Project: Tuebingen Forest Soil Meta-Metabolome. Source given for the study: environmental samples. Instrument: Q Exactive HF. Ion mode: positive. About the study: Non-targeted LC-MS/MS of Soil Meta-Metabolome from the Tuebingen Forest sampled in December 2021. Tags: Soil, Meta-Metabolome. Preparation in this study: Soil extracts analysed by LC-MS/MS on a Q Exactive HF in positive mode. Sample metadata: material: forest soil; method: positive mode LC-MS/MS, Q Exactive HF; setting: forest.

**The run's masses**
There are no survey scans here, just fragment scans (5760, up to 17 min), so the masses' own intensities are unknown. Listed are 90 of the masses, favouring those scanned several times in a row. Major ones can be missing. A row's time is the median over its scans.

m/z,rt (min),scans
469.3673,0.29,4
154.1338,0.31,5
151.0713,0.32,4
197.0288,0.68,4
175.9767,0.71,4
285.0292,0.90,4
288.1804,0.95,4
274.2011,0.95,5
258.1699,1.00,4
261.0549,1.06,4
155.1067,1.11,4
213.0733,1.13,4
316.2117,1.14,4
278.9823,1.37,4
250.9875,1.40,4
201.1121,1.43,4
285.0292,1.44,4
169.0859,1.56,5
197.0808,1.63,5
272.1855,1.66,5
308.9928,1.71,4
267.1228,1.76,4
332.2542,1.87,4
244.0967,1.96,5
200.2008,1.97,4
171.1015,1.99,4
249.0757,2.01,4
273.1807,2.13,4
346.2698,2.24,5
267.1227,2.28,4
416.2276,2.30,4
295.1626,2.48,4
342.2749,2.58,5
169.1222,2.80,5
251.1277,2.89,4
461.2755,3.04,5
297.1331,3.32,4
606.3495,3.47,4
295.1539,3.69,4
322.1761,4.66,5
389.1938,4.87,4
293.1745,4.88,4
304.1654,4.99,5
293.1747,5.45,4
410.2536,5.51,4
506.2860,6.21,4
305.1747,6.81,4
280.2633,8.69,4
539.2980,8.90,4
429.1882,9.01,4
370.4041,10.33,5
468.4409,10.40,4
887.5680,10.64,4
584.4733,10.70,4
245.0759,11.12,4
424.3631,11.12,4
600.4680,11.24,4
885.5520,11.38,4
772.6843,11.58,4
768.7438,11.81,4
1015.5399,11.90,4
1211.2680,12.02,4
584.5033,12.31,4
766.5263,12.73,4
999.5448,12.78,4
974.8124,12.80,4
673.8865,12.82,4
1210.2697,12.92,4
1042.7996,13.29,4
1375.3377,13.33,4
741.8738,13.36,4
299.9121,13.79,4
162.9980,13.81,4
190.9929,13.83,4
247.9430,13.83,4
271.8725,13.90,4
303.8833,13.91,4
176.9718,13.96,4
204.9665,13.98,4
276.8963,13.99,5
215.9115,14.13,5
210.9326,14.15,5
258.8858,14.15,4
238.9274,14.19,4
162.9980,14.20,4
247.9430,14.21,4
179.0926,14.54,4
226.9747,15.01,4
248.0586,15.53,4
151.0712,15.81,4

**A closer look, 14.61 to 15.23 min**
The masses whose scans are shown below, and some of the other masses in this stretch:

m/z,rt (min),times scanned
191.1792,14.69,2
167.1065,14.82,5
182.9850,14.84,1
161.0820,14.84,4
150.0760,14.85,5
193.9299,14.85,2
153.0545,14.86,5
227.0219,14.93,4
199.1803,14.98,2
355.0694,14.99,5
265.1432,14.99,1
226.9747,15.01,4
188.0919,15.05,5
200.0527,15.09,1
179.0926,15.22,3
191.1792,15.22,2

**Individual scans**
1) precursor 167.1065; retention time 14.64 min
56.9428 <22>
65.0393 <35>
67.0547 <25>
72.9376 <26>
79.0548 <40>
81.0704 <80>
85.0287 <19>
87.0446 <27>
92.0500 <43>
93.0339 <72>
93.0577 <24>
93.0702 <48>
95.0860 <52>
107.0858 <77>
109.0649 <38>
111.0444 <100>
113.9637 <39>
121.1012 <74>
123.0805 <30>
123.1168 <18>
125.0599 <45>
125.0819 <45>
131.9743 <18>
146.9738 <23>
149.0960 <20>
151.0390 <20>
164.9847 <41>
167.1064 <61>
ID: The ion is best explained as C10H15O2+.
Assigned peaks:
  65.0393 = C5H5+
  67.0547 = C5H7+
  79.0548 = C6H7+ (loss of C4H8O2)
  81.0704 = C6H9+ (loss of C4H6O2)
  85.0287 = C4H5O2+ (loss of C6H10)
  87.0446 = C4H7O2+ (loss of C6H8)
  93.0339 = C6H5O+ (loss of C4H10O)
  93.0702 = C7H9+ (loss of C3H6O2)
  95.0860 = C7H11+ (loss of C3H4O2)
  107.0858 = C8H11+ (loss of C2H4O2)
  109.0649 = C7H9O+ (loss of C3H6O)
  111.0444 = C6H7O2+ (loss of C4H8)
  123.1168 = C9H15+ (loss of CO2)
  125.0599 = C7H9O2+ (loss of C3H6)
  167.1064 = C10H15O2+ precursor

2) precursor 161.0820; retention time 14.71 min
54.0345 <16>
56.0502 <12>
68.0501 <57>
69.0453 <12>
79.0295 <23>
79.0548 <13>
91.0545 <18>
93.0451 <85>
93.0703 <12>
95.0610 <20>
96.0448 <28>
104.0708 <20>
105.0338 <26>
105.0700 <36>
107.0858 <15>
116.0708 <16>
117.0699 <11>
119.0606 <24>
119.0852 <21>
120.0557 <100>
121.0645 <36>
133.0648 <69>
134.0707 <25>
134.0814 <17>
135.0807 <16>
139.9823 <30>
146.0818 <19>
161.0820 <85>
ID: Ion formula C8H9N4+; adduct and structure open. Confidence 0.96.
Assigned peaks:
  54.0345 = C3H4N+
  56.0502 = C3H6N+
  68.0501 = C4H6N+ (loss of C4H3N3)
  69.0453 = C3H5N2+ (loss of C5H4N2)
  79.0295 = C4H3N2+ (loss of C4H6N2)
  79.0548 = C6H7+ (loss of C2H2N4)
  93.0451 = C5H5N2+ (loss of C3H4N2)
  95.0610 = C5H7N2+ (loss of C3H2N2)
  119.0606 = C7H7N2+ (loss of CH2N2)
  120.0557 = C6H6N3+ (loss of C2H3N)
  121.0645 = C6H7N3+•
  161.0820 = C8H9N4+ precursor

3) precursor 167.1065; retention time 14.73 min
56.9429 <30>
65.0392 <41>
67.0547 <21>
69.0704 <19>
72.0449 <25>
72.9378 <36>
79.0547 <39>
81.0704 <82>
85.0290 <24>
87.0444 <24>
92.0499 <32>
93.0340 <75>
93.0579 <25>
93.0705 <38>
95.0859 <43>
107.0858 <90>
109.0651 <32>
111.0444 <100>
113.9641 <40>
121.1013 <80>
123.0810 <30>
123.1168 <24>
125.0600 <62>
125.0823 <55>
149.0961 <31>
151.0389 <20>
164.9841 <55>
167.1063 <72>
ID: Precursor ion composition C10H15O2+; no structure assigned.
Assigned peaks:
  65.0392 = C5H5+
  67.0547 = C5H7+
  69.0704 = C5H9+ (loss of C5H6O2)
  79.0547 = C6H7+ (loss of C4H8O2)
  81.0704 = C6H9+ (loss of C4H6O2)
  85.0290 = C4H5O2+ (loss of C6H10)
  87.0444 = C4H7O2+ (loss of C6H8)
  93.0340 = C6H5O+ (loss of C4H10O)
  93.0705 = C7H9+ (loss of C3H6O2)
  95.0859 = C7H11+ (loss of C3H4O2)
  107.0858 = C8H11+ (loss of C2H4O2)
  109.0651 = C7H9O+ (loss of C3H6O)
  111.0444 = C6H7O2+ (loss of C4H8)
  123.1168 = C9H15+ (loss of CO2)
  125.0600 = C7H9O2+ (loss of C3H6)
  167.1063 = C10H15O2+ precursor

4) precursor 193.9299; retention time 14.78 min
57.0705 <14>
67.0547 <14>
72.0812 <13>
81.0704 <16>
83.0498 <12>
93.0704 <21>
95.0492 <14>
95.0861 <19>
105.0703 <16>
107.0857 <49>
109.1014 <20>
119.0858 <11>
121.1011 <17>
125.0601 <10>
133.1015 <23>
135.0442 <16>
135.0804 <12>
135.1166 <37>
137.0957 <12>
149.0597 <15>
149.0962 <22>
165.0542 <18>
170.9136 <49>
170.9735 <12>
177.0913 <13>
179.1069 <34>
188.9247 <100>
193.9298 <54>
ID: No confident formula. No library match.

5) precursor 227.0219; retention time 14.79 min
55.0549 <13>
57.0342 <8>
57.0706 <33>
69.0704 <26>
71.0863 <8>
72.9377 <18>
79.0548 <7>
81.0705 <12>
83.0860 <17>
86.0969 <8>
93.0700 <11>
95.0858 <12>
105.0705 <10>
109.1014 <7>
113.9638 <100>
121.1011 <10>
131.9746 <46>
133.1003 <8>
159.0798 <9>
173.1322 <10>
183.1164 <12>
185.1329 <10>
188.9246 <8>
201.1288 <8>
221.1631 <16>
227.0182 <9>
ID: By mass alone: 79.0548 C6H7+, 69.0704 C5H9+, 55.0549 C4H7+. No confident formula. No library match.

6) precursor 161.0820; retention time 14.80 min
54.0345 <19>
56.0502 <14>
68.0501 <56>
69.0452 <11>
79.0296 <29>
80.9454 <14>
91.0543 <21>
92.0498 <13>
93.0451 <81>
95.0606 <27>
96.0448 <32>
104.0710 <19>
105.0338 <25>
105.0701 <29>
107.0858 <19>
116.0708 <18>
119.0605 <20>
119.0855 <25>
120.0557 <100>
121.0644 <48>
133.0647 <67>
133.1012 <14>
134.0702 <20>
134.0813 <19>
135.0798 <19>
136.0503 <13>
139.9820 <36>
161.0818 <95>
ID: Ion formula C8H9N4+; adduct and structure open. Confidence 0.96.
Assigned peaks:
  54.0345 = C3H4N+
  56.0502 = C3H6N+
  68.0501 = C4H6N+ (loss of C4H3N3)
  69.0452 = C3H5N2+ (loss of C5H4N2)
  79.0296 = C4H3N2+ (loss of C4H6N2)
  92.0498 = C6H6N+ (loss of C2H3N3)
  93.0451 = C5H5N2+ (loss of C3H4N2)
  95.0606 = C5H7N2+ (loss of C3H2N2)
  119.0605 = C7H7N2+ (loss of CH2N2)
  120.0557 = C6H6N3+ (loss of C2H3N)
  121.0644 = C6H7N3+•
  133.0647 = C7H7N3+•
  161.0818 = C8H9N4+ precursor

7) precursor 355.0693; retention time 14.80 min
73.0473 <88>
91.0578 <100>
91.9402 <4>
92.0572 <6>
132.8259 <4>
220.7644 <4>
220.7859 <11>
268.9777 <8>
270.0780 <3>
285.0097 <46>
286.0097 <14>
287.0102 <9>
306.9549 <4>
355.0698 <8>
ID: Likely siloxane background ion. Confidence 0.95.

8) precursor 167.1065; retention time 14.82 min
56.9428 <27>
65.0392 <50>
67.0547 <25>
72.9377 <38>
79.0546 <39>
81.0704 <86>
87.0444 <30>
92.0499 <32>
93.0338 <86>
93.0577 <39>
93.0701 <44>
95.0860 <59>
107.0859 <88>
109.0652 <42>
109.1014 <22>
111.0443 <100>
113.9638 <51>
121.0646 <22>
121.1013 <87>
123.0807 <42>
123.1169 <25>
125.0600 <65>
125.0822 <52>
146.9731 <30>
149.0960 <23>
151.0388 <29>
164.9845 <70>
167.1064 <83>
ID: Losses from the precursor: C3H6 to 125.0600, CO2 to 123.1169, C4H8 to 111.0443, C2H4O2 to 107.0859. By mass alone: 125.0600 C7H9O2+, 123.1169 C9H15+, 121.0646 C8H9O+, 111.0443 C6H7O2+, 109.1014 C8H13+, 109.0652 C7H9O+, 107.0859 C8H11+, 95.0860 C7H11+, 93.0701 C7H9+, 93.0338 C6H5O+, 92.0499 C6H6N+, 87.0444 C4H7O2+, 81.0704 C6H9+, 79.0546 C6H7+, 67.0547 C5H7+, 65.0392 C5H5+. No confident formula. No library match.

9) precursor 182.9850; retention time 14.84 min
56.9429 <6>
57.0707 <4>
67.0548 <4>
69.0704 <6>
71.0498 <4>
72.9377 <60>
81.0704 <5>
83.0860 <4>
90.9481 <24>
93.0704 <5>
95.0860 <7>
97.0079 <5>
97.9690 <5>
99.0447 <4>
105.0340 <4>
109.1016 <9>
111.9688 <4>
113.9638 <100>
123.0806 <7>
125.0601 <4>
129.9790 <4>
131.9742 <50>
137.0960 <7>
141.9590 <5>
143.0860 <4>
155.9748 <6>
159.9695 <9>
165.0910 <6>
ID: Likely inorganic or metal-containing ion. A better scan would help confirm this. Confidence 0.78.

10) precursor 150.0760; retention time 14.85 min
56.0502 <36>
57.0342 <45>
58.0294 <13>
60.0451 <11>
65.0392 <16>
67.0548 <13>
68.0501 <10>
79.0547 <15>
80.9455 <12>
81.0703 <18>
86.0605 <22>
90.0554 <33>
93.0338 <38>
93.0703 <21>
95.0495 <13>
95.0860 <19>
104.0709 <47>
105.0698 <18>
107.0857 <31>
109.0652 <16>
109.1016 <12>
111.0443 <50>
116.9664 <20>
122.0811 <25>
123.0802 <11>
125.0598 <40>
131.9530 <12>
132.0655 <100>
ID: Likely formula C5H11NO4 ([M+H]+, ion C5H12NO4+).

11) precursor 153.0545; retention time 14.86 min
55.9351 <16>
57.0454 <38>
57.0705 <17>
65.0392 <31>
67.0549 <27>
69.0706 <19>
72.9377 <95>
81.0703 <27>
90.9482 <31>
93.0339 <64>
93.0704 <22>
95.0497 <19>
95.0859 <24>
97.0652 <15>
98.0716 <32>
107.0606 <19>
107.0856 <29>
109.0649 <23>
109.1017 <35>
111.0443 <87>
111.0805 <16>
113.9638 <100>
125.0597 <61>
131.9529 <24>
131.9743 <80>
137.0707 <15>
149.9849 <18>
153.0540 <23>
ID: Ion formula C8H9O3+; adduct and structure open. Some main peaks are unassigned, so the spectrum may be mixed.

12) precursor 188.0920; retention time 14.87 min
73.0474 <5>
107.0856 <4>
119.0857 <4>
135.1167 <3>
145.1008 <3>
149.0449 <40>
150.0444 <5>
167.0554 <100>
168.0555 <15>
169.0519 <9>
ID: Likely siloxane background ion. Confidence 0.95.

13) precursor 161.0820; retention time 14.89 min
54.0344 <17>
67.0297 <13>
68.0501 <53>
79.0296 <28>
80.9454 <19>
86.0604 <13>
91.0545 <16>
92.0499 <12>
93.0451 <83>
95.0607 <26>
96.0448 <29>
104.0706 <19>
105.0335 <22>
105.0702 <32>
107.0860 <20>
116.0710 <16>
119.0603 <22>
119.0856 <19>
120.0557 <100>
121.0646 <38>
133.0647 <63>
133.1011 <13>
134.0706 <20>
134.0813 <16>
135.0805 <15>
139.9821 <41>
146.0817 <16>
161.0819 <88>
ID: Ion formula C8H9N4+; adduct and structure open. Confidence 0.96.
Assigned peaks:
  54.0344 = C3H4N+
  67.0297 = C3H3N2+ (loss of C5H6N2)
  68.0501 = C4H6N+ (loss of C4H3N3)
  79.0296 = C4H3N2+ (loss of C4H6N2)
  92.0499 = C6H6N+ (loss of C2H3N3)
  93.0451 = C5H5N2+ (loss of C3H4N2)
  95.0607 = C5H7N2+ (loss of C3H2N2)
  119.0603 = C7H7N2+ (loss of CH2N2)
  120.0557 = C6H6N3+ (loss of C2H3N)
  121.0646 = C6H7N3+•
  133.0647 = C7H7N3+•
  161.0819 = C8H9N4+ precursor

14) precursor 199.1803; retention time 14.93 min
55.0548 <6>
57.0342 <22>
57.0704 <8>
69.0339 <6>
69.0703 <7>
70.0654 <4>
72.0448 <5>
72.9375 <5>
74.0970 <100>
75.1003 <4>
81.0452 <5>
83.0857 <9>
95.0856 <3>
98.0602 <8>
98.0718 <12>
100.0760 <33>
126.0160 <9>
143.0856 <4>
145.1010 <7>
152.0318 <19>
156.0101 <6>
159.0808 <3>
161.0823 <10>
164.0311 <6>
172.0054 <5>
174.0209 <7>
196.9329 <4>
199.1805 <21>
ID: Likely formula C11H22N2O ([M+H]+, ion C11H23N2O+). Confidence 0.95.
Assigned peaks:
  55.0548 = C4H7+
  57.0342 = C3H5O+
  57.0704 = C4H9+
  69.0339 = C4H5O+
  69.0703 = C5H9+
  72.0448 = C3H6NO+
  74.0970 = C4H12N+
  81.0452 = C4H5N2+
  83.0857 = C6H11+
  98.0602 = C5H8NO+
  100.0760 = C5H10NO+ (loss of C6H13N)
  199.1805 = C11H23N2O+ precursor
Candidates for C11H22N2O [M+H]+, with the chance of each:
  3-cyclohexyl-1,1-diethylurea, CCN(CC)C(=O)NC1CCCCC1 29%
  other 71%

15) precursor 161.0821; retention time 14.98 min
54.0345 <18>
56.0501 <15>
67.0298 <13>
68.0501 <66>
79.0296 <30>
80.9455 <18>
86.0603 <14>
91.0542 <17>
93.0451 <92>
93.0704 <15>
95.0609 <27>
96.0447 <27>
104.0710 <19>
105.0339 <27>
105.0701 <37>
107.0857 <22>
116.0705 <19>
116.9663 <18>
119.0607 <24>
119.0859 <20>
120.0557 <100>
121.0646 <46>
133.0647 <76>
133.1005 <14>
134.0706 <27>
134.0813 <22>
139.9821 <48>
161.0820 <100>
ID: Ion formula C8H9N4+; adduct and structure open. Confidence 0.96.
Assigned peaks:
  54.0345 = C3H4N+
  56.0501 = C3H6N+
  67.0298 = C3H3N2+ (loss of C5H6N2)
  68.0501 = C4H6N+ (loss of C4H3N3)
  79.0296 = C4H3N2+ (loss of C4H6N2)
  93.0451 = C5H5N2+ (loss of C3H4N2)
  95.0609 = C5H7N2+ (loss of C3H2N2)
  119.0607 = C7H7N2+ (loss of CH2N2)
  120.0557 = C6H6N3+ (loss of C2H3N)
  121.0646 = C6H7N3+•
  133.0647 = C7H7N3+•
  161.0820 = C8H9N4+ precursor

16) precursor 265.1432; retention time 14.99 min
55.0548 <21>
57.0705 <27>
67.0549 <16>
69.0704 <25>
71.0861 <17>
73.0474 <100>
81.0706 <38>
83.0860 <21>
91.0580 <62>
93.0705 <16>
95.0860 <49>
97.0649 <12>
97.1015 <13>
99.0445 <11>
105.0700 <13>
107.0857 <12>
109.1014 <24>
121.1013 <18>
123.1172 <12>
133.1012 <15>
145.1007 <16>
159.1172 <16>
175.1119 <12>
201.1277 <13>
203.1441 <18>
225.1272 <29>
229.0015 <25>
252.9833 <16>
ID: Ion formula C15H21O4+; adduct and structure open. Confidence 1.00.
Assigned peaks:
  55.0548 = C4H7+
  57.0705 = C4H9+
  67.0549 = C5H7+
  69.0704 = C5H9+
  71.0861 = C5H11+
  81.0706 = C6H9+
  83.0860 = C6H11+
  93.0705 = C7H9+
  95.0860 = C7H11+
  97.0649 = C6H9O+
  97.1015 = C7H13+
  99.0445 = C5H7O2+
  105.0700 = C8H9+
  107.0857 = C8H11+
  109.1014 = C8H13+
  123.1172 = C9H15+
  175.1119 = C12H15O+ (loss of C3H6O3)
  201.1277 = C14H17O+ (loss of CH2O2 + H2O)
  203.1441 = C14H19O+ (loss of CH2O3)

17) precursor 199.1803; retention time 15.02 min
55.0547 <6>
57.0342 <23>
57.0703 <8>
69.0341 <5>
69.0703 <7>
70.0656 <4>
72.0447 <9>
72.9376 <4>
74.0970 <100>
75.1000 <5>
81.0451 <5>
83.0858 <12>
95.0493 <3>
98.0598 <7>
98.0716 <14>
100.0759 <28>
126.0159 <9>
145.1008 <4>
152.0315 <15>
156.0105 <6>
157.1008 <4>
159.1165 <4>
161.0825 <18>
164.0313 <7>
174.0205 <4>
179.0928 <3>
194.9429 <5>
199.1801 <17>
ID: Likely formula C11H22N2O ([M+H]+, ion C11H23N2O+). Confidence 0.95.
Assigned peaks:
  55.0547 = C4H7+
  57.0342 = C3H5O+
  57.0703 = C4H9+
  69.0341 = C4H5O+
  69.0703 = C5H9+
  72.0447 = C3H6NO+
  74.0970 = C4H12N+
  81.0451 = C4H5N2+
  83.0858 = C6H11+
  98.0598 = C5H8NO+
  100.0759 = C5H10NO+ (loss of C6H13N)
  199.1801 = C11H23N2O+ precursor
Candidates for C11H22N2O [M+H]+, with the chance of each:
  3-cyclohexyl-1,1-diethylurea, CCN(CC)C(=O)NC1CCCCC1 29%
  other 71%

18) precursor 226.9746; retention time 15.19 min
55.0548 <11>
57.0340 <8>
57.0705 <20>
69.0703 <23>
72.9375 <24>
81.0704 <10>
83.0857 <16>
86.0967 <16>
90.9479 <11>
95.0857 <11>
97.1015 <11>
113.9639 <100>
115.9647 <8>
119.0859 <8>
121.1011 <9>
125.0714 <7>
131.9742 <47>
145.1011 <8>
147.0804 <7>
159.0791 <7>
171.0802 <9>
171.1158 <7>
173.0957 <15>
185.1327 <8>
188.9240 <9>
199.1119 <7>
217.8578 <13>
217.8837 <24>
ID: Probably not a sample metabolite as such: iron adduct ion, FeC6H7N2O4+. Confidence 0.51.

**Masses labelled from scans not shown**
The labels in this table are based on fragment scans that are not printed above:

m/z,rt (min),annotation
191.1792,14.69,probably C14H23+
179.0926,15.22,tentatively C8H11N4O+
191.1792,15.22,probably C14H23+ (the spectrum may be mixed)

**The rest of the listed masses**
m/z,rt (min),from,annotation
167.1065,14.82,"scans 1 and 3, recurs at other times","C10H15O2+ (perhaps background, or a peak's tail)"
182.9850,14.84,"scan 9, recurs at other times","probably an inorganic or metal-containing ion (perhaps background, or a peak's tail)"
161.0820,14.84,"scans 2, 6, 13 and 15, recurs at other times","C8H9N4+ (perhaps background, or a peak's tail)"
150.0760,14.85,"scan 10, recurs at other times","probably C5H11NO4 [M+H]+ (perhaps background, or a peak's tail)"
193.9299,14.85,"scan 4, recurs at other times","unassigned (perhaps background, or a peak's tail)"
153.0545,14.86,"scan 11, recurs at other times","probably C8H9O3+ (the spectrum may be mixed) (perhaps background, or a peak's tail)"
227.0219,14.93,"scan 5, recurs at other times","unassigned (perhaps background, or a peak's tail)"
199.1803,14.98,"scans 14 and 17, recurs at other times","probably C11H22N2O [M+H]+ (perhaps background, or a peak's tail)"
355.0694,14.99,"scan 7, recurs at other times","probably a siloxane background ion (perhaps background, or a peak's tail)"
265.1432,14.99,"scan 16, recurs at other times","C15H21O4+ (perhaps background, or a peak's tail)"
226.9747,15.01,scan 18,probably an iron adduct ion
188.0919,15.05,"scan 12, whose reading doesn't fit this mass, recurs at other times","unassigned (perhaps background, or a peak's tail)"
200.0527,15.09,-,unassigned